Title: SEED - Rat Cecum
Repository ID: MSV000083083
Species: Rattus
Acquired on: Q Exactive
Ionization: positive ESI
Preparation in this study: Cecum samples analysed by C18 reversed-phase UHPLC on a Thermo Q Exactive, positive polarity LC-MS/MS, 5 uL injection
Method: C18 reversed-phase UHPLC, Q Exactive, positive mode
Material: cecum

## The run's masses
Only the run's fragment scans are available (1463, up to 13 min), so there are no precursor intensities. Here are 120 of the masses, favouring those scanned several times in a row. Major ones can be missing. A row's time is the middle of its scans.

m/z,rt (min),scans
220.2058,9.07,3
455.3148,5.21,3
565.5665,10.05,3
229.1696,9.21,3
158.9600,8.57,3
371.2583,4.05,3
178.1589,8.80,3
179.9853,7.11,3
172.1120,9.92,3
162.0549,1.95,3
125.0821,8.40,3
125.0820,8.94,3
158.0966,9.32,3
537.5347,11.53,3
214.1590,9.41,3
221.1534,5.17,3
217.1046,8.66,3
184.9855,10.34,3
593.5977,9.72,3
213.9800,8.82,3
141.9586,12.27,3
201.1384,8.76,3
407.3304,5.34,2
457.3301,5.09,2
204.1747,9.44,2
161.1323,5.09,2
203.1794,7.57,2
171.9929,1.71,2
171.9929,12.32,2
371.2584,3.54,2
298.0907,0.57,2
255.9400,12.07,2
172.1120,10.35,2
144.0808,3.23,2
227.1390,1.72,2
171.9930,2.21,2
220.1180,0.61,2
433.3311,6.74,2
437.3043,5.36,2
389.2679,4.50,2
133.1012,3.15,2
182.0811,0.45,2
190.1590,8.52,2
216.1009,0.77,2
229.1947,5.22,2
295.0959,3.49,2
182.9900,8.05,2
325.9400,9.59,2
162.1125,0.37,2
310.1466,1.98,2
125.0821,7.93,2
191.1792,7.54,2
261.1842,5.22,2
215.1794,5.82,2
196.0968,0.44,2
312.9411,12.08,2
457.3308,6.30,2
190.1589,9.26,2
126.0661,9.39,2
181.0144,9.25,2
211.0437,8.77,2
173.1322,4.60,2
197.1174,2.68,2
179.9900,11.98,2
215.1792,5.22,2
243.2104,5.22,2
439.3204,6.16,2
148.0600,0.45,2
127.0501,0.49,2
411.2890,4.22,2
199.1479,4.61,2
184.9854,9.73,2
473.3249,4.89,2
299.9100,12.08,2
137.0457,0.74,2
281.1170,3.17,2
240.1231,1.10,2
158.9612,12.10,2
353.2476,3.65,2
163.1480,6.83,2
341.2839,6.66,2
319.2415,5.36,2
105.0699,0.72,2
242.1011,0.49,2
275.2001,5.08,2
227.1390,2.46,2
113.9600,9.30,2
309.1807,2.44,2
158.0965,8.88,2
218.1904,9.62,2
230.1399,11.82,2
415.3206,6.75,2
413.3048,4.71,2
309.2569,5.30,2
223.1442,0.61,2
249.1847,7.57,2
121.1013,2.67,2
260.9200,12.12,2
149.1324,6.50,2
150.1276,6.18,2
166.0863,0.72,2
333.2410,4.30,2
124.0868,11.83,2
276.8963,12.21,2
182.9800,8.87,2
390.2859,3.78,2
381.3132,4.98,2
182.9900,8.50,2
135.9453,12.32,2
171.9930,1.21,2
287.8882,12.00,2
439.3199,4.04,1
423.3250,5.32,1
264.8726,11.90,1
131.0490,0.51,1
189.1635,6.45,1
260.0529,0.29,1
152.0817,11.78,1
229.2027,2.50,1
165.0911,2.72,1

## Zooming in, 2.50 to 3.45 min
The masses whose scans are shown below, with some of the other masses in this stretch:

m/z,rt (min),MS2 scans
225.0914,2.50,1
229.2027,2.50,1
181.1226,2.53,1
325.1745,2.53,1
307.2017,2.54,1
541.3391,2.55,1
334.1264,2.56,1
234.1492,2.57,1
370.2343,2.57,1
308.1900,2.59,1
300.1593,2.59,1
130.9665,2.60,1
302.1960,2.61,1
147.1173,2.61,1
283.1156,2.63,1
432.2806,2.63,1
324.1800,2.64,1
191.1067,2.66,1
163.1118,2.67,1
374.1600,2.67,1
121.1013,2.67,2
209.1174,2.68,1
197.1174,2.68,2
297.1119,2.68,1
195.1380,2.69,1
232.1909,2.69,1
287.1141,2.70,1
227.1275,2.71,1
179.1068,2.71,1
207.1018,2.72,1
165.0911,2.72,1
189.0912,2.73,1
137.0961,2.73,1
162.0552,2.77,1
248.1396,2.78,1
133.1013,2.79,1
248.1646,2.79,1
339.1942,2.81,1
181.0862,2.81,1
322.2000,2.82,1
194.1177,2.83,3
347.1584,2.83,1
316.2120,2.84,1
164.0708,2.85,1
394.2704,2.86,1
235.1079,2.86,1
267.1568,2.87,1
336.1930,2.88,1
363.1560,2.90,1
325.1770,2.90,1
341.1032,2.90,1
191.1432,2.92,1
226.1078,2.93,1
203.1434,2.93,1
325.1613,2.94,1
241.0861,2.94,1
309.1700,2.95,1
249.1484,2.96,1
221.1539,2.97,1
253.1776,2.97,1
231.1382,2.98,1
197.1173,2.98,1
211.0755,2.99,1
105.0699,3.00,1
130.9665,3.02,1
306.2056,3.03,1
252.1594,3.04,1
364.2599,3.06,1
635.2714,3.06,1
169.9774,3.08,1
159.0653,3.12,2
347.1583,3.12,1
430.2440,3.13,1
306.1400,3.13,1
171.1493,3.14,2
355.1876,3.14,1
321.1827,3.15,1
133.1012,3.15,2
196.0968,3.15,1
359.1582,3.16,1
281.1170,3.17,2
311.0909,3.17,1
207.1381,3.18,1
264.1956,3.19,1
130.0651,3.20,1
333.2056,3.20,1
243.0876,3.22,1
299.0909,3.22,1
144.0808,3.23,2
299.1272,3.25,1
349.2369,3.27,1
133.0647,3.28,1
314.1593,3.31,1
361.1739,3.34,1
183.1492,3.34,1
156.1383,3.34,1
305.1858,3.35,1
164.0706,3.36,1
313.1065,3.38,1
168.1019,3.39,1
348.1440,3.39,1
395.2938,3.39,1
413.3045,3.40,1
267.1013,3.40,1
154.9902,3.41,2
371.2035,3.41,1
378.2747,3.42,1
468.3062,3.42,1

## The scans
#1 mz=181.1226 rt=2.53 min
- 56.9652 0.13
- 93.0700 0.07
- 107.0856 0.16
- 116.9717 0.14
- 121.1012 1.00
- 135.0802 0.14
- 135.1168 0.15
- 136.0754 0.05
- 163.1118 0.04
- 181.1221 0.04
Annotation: Precursor loses CH2O2 to 135.1168, C2H6O to 135.0802, C2H4O2 to 121.1012. Likely formula C11H16O2 ([M+H]+, ion C11H17O2+).
Structure candidates for C11H16O2 [M+H]+, most likely first: Dihydroactinidiolide, CC1(C)CCCC2(C)OC(=O)C=C12: 0.29; 5,6,7a-trimethyl-3,3a,4,7-tetrahydro-1-benzofuran-2-one, CC1=C(C)CC2(C)OC(=O)CC2C1: 0.08; O=C1CC2CCCC3CCCC32O1: 0.05; 6,6,8-trimethyl-2-oxabicyclo[3.3.1]non-7-en-3-one, CC1=CC(C)(C)C2CC(=O)OC1C2: 0.04; 7-oxatricyclo[4.3.3.01,6]dodecan-8-one, O=C1CC23CCCCC2(CCC3)O1: 0.03; not listed: 0.51

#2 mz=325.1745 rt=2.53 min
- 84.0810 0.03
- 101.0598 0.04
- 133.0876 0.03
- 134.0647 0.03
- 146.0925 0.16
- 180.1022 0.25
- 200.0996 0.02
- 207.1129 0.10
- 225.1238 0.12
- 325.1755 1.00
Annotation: Low-mass fragments fit 146.0925 C5H12N3O2+, 101.0598 C5H9O2+, 84.0810 C5H10N+. No confident formula. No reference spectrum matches.

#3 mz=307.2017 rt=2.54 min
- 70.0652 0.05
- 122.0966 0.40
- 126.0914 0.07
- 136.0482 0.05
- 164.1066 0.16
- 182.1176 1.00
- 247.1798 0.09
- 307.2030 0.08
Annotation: Best ion formula, uncertain: C17H27N2O3+.

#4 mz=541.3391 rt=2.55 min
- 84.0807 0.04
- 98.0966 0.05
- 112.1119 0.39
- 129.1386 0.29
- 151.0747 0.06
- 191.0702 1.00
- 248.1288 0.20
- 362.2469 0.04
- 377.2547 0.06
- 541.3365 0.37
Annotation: Likely formula C30H44N4O5 ([M+H]+, ion C30H45N4O5+).

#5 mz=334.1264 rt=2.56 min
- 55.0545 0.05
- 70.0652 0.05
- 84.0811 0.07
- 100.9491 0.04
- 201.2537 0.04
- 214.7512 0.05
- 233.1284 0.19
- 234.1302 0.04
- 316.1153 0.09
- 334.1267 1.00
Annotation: Precursor loses H2O to 316.1153. Best ion formula, uncertain: C15H21NNaO6+. This scan alone may not settle the call.

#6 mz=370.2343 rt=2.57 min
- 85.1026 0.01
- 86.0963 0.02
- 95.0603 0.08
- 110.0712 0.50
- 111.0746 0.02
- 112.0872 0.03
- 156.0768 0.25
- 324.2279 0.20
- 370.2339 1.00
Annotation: Precursor loses CH2O2 to 324.2279. Best ion formula, uncertain: C18H32N3O5+. Likely class: Carboxylic acids and derivatives.

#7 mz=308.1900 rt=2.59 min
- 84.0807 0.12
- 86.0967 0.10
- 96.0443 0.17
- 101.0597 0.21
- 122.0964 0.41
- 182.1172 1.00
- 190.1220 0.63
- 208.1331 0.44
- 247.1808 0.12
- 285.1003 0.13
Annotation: Low-mass fragments fit 122.0964 C8H12N+, 101.0597 C5H9O2+, 96.0443 C5H6NO+, 86.0967 C5H12N+, 84.0807 C5H10N+. No confident formula. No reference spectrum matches.

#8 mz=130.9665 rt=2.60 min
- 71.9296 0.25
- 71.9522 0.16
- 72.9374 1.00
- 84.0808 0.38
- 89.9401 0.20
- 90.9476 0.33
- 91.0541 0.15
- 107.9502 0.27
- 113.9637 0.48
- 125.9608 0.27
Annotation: Likely inorganic or metal-containing ion.

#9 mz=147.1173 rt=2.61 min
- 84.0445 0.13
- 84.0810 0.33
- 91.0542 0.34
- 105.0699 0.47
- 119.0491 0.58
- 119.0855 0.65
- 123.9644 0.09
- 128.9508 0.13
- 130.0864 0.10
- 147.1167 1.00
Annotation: Precursor loses C2H4 to 119.0855, C3H6 to 105.0699, C4H8 to 91.0542. Low-mass fragments fit 119.0855 C9H11+, 105.0699 C8H9+, 91.0542 C7H7+. Possible markers: 91.0542 (benzyl or tropylium). No confident formula. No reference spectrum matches.

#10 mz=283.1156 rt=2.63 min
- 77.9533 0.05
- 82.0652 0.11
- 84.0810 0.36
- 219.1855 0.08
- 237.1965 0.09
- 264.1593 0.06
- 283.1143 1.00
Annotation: Low-mass fragments fit 84.0810 C5H10N+, 82.0652 C5H8N+. Possible markers: 84.0810 (lysine or pipecolate immonium). No confident formula. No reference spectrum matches.

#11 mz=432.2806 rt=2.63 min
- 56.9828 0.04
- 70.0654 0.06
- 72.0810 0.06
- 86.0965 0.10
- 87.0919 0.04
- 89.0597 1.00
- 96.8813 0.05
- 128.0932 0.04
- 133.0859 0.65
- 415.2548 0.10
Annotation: Precursor loses NH3 to 415.2548. Likely Nonaethylene glycol, OCCOCCOCCOCCOCCOCCOCCOCCOCCO (C18H38O10, [M+NH4]+). Likely class: Organooxygen compounds.
Structure candidates for C18H38O10 [M+NH4]+, most likely first: Nonaethylene glycol, OCCOCCOCCOCCOCCOCCOCCOCCOCCO: 0.84; not listed: 0.16

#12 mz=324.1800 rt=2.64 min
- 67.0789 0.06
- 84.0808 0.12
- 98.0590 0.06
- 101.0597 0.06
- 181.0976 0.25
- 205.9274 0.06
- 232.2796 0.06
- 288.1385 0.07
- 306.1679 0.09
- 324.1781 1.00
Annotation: Low-mass fragments fit 101.0597 C5H9O2+, 84.0808 C5H10N+. Possible markers: 84.0808 (lysine or pipecolate immonium). No confident formula. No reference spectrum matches.

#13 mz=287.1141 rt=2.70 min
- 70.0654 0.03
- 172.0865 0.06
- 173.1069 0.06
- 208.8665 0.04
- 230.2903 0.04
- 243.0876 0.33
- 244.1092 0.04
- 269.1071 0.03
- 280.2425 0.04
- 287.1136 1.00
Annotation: Precursor loses HNCO to 244.1092. [M+H]+ of C14H14N4O3; best candidate, uncertain: 10-(2-hydroxyethyl)-7,8-dimethylbenzo[g]pteridine-2,4-dione, Cc1cc2nc3c(=O)[nH]c(=O)nc-3n(CCO)c2cc1C. Likely class: Pteridines and derivatives.
Structure candidates for C14H14N4O3 [M+H]+, most likely first: 10-(2-hydroxyethyl)-7,8-dimethylbenzo[g]pteridine-2,4-dione, Cc1cc2nc3c(=O)[nH]c(=O)nc-3n(CCO)c2cc1C: 0.63; not listed: 0.37

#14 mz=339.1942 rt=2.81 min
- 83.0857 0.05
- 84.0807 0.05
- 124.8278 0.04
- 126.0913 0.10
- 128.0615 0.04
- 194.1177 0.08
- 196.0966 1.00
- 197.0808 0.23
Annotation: Low-mass fragments fit 126.0913 C7H12NO+, 83.0857 C6H11+. No confident formula. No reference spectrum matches.

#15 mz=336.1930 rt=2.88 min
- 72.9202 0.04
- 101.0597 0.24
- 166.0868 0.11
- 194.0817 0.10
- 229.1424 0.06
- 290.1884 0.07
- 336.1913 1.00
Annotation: Precursor loses CH2O2 to 290.1884. Likely formula C17H25N3O4 ([M+H]+, ion C17H26N3O4+).

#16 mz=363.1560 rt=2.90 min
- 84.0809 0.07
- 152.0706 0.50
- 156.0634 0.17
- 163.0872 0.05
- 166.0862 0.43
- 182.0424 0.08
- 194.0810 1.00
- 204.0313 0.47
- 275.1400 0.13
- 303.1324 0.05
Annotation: Best ion formula, uncertain: C18H23N2O6+.

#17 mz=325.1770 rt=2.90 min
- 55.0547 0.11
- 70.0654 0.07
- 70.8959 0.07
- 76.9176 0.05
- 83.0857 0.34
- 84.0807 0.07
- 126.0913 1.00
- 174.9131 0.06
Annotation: Best ion formula, uncertain: C16H25N2O5+. This ion alone may not settle the call.

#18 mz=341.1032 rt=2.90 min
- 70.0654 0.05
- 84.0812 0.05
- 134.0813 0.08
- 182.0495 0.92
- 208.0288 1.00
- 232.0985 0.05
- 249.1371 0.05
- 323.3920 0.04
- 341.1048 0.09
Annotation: Low-mass fragments fit 134.0813 C5H12NO3+, 84.0812 C5H10N+, 70.0654 C4H8N+. No confident formula. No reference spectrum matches.

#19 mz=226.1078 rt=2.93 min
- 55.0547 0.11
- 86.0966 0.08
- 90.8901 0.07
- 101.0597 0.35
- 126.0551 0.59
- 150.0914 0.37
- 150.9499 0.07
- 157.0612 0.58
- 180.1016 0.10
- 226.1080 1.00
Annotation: Precursor loses CH2O2 to 180.1016. Best ion formula, uncertain: C11H16NO4+.

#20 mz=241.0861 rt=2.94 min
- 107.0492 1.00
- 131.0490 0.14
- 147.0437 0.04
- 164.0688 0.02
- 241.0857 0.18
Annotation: Likely formula C15H12O3 ([M+H]+, ion C15H13O3+).
Structure candidates, most likely first: Phenoxodiol, Oc1ccc(C2=Cc3ccc(O)cc3OC2)cc1 as [M+H]+: 0.26; 6a,11a-dihydro-6H-[1]benzofuro[3,2-c]chromen-3-ol, Oc1ccc2c(c1)OCC1c3ccccc3OC21 as [M+H]+: 0.06; tetrahydrodaidzein, Oc1ccc(C2COc3cc(O)ccc3C2O)cc1 as [M+H-H2O]+: 0.04; 4-(2H-chromen-3-yl)benzene-1,3-diol, Oc1ccc(C2=Cc3ccccc3OC2)c(O)c1 as [M+H]+: 0.04; not listed: 0.60

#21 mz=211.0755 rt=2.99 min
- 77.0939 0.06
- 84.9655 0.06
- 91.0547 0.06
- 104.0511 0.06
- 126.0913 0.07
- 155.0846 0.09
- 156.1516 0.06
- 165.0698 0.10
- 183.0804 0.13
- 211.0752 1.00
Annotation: Precursor loses CO to 183.0804, CH2O2 to 165.0698. Best ion formula, uncertain: C14H11O2+.

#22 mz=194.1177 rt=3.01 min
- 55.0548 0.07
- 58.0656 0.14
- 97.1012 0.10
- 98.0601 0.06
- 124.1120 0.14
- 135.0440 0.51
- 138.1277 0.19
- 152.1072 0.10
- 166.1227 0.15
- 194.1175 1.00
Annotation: Precursor loses CO to 166.1227, C2H2O to 152.1072, C3H9N to 135.0440. Likely formula C11H15NO2 ([M+H]+, ion C11H16NO2+).

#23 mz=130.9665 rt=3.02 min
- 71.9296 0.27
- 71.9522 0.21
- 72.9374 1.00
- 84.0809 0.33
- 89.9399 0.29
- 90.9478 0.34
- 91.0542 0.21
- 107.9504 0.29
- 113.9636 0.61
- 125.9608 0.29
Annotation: Likely inorganic or metal-containing ion.

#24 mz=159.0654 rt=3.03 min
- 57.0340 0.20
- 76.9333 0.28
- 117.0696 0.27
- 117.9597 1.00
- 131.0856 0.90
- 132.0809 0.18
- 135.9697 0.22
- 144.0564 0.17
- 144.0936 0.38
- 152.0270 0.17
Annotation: Best ion formula, uncertain: C7H11O4+. This scan alone may not settle the call.

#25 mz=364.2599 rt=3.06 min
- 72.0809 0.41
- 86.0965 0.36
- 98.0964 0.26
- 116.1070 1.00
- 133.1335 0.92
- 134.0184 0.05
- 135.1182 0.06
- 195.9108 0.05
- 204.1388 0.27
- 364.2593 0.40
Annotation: Likely formula C20H33N3O3 ([M+H]+, ion C20H34N3O3+).

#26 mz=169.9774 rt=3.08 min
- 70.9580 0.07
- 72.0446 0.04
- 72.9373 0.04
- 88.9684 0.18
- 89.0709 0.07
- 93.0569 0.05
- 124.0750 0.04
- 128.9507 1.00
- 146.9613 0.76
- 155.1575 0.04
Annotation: Likely inorganic or metal-containing ion.

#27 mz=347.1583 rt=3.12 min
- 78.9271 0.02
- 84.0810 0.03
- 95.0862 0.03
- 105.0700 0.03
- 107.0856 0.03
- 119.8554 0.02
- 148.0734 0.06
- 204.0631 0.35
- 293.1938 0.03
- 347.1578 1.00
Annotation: Low-mass fragments fit 107.0856 C8H11+, 105.0700 C8H9+, 84.0810 C5H10N+. No confident formula. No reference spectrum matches.

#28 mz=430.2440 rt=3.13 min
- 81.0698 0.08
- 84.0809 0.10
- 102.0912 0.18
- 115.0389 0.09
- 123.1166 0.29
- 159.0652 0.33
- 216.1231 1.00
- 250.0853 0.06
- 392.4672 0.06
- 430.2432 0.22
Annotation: Likely COC(=O)CCC(=O)OCCN1C(C)(C)CC(OC(=O)CCC(=O)OC)CC1(C)C (C21H35NO8, [M+H]+).
Structure candidates for C21H35NO8 [M+H]+, most likely first: COC(=O)CCC(=O)OCCN1C(C)(C)CC(OC(=O)CCC(=O)OC)CC1(C)C: 0.76; not listed: 0.24

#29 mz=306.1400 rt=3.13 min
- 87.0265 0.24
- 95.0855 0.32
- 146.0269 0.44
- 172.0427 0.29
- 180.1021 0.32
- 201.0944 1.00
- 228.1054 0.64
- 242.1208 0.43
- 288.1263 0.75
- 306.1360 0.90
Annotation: Low-mass fragments fit 95.0855 C7H11+. No confident formula. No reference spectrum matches.

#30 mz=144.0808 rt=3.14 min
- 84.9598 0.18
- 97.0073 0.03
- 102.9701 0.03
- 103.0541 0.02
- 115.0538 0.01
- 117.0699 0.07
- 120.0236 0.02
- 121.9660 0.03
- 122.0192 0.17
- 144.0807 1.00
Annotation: Precursor loses HCN to 117.0699. Composition C10H10N+; not identified further. This ion alone may not settle the call.

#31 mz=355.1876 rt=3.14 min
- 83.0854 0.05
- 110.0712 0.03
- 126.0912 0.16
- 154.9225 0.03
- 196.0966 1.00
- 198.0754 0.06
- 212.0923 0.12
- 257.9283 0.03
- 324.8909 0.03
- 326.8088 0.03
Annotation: Best ion formula, uncertain: C20H28NaO4+. This ion alone may not settle the call. Much of the strong signal is not assigned to this ion.

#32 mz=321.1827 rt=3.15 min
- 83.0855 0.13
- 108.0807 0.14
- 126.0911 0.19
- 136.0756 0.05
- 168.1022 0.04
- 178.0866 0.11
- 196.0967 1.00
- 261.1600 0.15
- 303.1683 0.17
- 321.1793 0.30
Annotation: Low-mass fragments fit 126.0911 C7H12NO+, 108.0807 C7H10N+, 83.0855 C6H11+. No confident formula. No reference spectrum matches.

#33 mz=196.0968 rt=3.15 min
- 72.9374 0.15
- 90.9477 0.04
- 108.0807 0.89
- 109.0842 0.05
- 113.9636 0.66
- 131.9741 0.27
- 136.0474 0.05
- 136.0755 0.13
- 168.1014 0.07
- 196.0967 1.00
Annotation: Precursor loses C2H4O2 to 136.0755. Likely formula C10H13NO3 ([M+H]+, ion C10H14NO3+).

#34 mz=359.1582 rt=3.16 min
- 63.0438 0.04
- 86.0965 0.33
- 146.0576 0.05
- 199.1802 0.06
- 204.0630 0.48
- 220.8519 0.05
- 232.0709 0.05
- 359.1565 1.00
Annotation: Likely formula C17H24N2O5 ([M+Na]+, ion C17H24N2NaO5+). This scan alone may not settle the call.

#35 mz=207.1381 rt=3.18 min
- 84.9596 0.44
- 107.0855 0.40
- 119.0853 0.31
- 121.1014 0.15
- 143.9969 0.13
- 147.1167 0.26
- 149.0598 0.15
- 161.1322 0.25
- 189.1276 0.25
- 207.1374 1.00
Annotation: Precursor loses H2O to 189.1276, CH2O2 to 161.1322, C2H4O2 to 147.1167. Best ion formula, uncertain: C13H19O2+.

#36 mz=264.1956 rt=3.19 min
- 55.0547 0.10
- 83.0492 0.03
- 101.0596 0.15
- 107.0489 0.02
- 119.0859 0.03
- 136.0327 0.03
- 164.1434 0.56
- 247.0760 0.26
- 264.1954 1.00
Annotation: Composition C16H26NO2+; not identified further.

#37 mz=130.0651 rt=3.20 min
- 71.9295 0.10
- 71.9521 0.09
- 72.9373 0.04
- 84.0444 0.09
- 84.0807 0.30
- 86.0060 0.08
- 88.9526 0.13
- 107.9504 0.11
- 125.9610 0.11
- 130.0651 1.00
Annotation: Composition C9H8N+; not identified further. May be an in-source fragment.

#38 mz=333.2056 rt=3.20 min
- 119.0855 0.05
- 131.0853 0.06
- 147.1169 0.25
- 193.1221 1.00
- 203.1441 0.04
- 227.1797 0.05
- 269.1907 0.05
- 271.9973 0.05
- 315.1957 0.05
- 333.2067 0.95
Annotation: Tentatively Marrubiin, CC1CC2OC(=O)C3(C)CCCC(C)(C23)C1(O)CCc1ccoc1 or a related isomer (C20H28O4, [M+H]+).
Structure candidates for C20H28O4 [M+H]+, most likely first: Marrubiin, CC1CC2OC(=O)C3(C)CCCC(C)(C23)C1(O)CCc1ccoc1: 0.48; CC1CCC2C3(C)CCCC2(OC3=O)C1(C)CCC1=CC(=O)OC1: 0.23; CC(=CC1CC(C)=CC(=O)O1)CCCC(C)C1=CC(=O)C(C)(C)O1: 0.04; not listed: 0.25

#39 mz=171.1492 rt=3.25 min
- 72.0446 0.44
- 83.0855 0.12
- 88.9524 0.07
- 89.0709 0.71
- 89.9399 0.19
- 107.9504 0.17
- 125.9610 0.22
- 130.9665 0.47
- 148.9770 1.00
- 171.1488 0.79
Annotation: Best ion formula, uncertain: C9H19N2O+.

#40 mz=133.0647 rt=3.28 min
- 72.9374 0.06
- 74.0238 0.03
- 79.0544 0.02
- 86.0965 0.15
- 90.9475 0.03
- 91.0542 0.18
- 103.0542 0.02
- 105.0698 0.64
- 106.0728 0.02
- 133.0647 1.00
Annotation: Precursor loses CO to 105.0698, C2H2O to 91.0542. Low-mass fragments fit 105.0698 C8H9+, 91.0542 C7H7+, 86.0965 C5H12N+. Possible markers: 91.0542 (benzyl or tropylium), 86.0965 (leucine or isoleucine immonium). No confident formula. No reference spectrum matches.

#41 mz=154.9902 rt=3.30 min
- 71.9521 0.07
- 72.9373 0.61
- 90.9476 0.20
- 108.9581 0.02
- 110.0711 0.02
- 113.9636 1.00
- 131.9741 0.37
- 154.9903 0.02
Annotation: Likely inorganic or metal-containing ion.

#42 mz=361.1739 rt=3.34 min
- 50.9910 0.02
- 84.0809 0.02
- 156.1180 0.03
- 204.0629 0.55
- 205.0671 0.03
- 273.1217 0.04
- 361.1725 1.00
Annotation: Best ion formula, uncertain: C17H26N2NaO5+. This scan alone may not settle the call.

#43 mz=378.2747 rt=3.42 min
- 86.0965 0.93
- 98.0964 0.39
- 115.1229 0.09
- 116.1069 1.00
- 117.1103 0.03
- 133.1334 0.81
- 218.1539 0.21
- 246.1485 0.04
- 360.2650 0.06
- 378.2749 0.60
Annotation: Likely formula C21H35N3O3 ([M+H]+, ion C21H36N3O3+).

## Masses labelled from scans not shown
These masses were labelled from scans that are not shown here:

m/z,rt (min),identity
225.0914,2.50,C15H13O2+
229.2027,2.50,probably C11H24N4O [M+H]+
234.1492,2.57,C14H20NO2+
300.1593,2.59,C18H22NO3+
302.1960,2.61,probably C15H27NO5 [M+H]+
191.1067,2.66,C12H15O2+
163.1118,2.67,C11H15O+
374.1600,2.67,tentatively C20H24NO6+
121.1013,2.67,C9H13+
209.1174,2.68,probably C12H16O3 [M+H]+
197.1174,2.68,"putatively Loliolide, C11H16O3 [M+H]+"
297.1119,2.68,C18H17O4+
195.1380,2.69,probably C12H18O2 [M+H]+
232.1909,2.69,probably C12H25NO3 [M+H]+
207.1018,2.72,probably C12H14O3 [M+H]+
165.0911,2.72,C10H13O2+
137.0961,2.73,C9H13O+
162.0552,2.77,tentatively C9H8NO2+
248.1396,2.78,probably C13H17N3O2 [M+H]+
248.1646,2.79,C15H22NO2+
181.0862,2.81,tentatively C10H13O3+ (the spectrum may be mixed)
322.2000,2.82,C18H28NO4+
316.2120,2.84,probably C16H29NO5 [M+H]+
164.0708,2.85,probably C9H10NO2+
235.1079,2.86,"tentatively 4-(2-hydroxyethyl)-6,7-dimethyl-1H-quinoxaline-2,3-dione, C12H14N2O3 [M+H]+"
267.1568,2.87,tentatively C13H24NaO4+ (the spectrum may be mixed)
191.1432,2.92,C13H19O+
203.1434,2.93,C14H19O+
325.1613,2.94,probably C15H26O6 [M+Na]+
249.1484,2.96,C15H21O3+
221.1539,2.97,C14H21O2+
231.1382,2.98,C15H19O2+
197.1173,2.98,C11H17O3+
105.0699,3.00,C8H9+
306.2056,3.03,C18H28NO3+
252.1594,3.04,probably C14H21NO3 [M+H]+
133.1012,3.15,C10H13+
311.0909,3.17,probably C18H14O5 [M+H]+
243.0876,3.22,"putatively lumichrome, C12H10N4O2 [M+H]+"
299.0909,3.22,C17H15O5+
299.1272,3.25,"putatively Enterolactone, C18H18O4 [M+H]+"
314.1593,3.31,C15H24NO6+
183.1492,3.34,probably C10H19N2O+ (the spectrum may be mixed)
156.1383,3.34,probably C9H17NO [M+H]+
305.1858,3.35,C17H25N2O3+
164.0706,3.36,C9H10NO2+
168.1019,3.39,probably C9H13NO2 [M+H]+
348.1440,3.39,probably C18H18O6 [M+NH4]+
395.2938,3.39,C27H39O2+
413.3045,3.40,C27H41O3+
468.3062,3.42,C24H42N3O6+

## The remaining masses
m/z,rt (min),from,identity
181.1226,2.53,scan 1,probably C11H16O2 [M+H]+
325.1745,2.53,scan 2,unlabelled
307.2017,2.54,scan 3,tentatively C17H27N2O3+
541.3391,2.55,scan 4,probably C30H44N4O5 [M+H]+
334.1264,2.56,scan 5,tentatively C15H21NNaO6+
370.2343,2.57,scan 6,tentatively C18H32N3O5+
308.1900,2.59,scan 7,unlabelled
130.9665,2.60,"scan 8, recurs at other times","probably an inorganic or metal-containing ion (perhaps background, or a peak's tail)"
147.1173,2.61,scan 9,unlabelled
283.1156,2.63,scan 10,unlabelled
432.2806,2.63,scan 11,"likely Nonaethylene glycol, C18H38O10 [M+NH4]+, usually a lab contaminant"
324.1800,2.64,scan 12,unlabelled
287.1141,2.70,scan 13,"tentatively 10-(2-hydroxyethyl)-7,8-dimethylbenzo[g]pteridine-2,4-dione, C14H14N4O3 [M+H]+"
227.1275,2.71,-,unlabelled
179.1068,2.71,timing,probably [M+H-H2O]+ of the molecule that gives 197.1174 (putatively Loliolide)
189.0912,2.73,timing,probably [M+H-H2O]+ of the molecule that gives 207.1018 (C12H14O3)
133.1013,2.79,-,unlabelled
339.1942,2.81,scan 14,unlabelled
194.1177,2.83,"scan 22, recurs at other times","probably C11H15NO2 [M+H]+ (perhaps background, or a peak's tail)"
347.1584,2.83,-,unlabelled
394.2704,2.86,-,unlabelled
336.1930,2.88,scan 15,probably C17H25N3O4 [M+H]+
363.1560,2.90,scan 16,tentatively C18H23N2O6+
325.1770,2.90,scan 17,tentatively C16H25N2O5+
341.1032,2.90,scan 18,unlabelled
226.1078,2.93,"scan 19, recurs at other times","tentatively C11H16NO4+ (perhaps background, or a peak's tail)"
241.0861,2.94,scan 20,probably C15H12O3 [M+H]+
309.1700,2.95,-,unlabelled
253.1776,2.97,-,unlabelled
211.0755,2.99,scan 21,tentatively C14H11O2+
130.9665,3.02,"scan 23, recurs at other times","probably an inorganic or metal-containing ion (perhaps background, or a peak's tail)"
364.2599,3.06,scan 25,probably C20H33N3O3 [M+H]+
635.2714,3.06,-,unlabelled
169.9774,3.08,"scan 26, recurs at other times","probably an inorganic or metal-containing ion (perhaps background, or a peak's tail)"
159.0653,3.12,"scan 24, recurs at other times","tentatively C7H11O4+ (perhaps background, or a peak's tail)"
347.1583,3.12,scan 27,unlabelled
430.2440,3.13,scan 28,"likely COC(=O)CCC(=O)OCCN1C(C)(C)CC(OC(=O)CCC(=O)OC)CC1(C)C, C21H35NO8 [M+H]+, usually a lab contaminant"
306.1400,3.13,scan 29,unlabelled
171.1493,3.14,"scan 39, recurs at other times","tentatively C9H19N2O+ (perhaps background, or a peak's tail)"
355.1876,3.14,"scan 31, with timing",probably [M+Na]+ of the molecule that gives 333.2056 (tentatively Marrubiin or an isomer)
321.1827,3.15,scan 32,unlabelled
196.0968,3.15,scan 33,probably C10H13NO3 [M+H]+
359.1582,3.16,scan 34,probably C17H24N2O5 [M+Na]+
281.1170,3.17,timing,probably [M+H-H2O]+ of the molecule that gives 299.1272 (putatively Enterolactone)
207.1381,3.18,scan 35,tentatively C13H19O2+
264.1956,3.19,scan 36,C16H26NO2+
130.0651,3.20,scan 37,probably C9H8N+
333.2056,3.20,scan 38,"tentatively Marrubiin or an isomer, C20H28O4 [M+H]+"
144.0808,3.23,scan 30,probably C10H10N+
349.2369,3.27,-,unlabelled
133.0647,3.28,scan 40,unlabelled
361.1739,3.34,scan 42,tentatively C17H26N2NaO5+
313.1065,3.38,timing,probably [M+H-H2O]+ of the molecule that gives 348.1440 (C18H18O6)
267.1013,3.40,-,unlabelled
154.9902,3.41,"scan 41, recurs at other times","probably an inorganic or metal-containing ion (perhaps background, or a peak's tail)"
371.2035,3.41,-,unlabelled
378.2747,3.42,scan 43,probably C21H35N3O3 [M+H]+

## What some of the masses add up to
- At 2.68 min, 2 masses probably come from one molecule, putatively Loliolide (C11H16O3): 197.1174 [M+H]+ and 179.1068 [M+H-H2O]+.
- At 2.72 min, 2 masses probably come from one molecule, C12H14O3: 207.1018 [M+H]+ and 189.0912 [M+H-H2O]+.
- At 3.20 min, 2 masses probably come from one molecule, tentatively Marrubiin or an isomer (C20H28O4): 333.2056 [M+H]+ and 355.1876 [M+Na]+.
- At 3.25 min, 2 masses probably come from one molecule, putatively Enterolactone (C18H18O4): 299.1272 [M+H]+ and 281.1170 [M+H-H2O]+.
- At 3.39 min, 2 masses probably come from one molecule, C18H18O6: 348.1440 [M+NH4]+ and 313.1065 [M+H-H2O]+.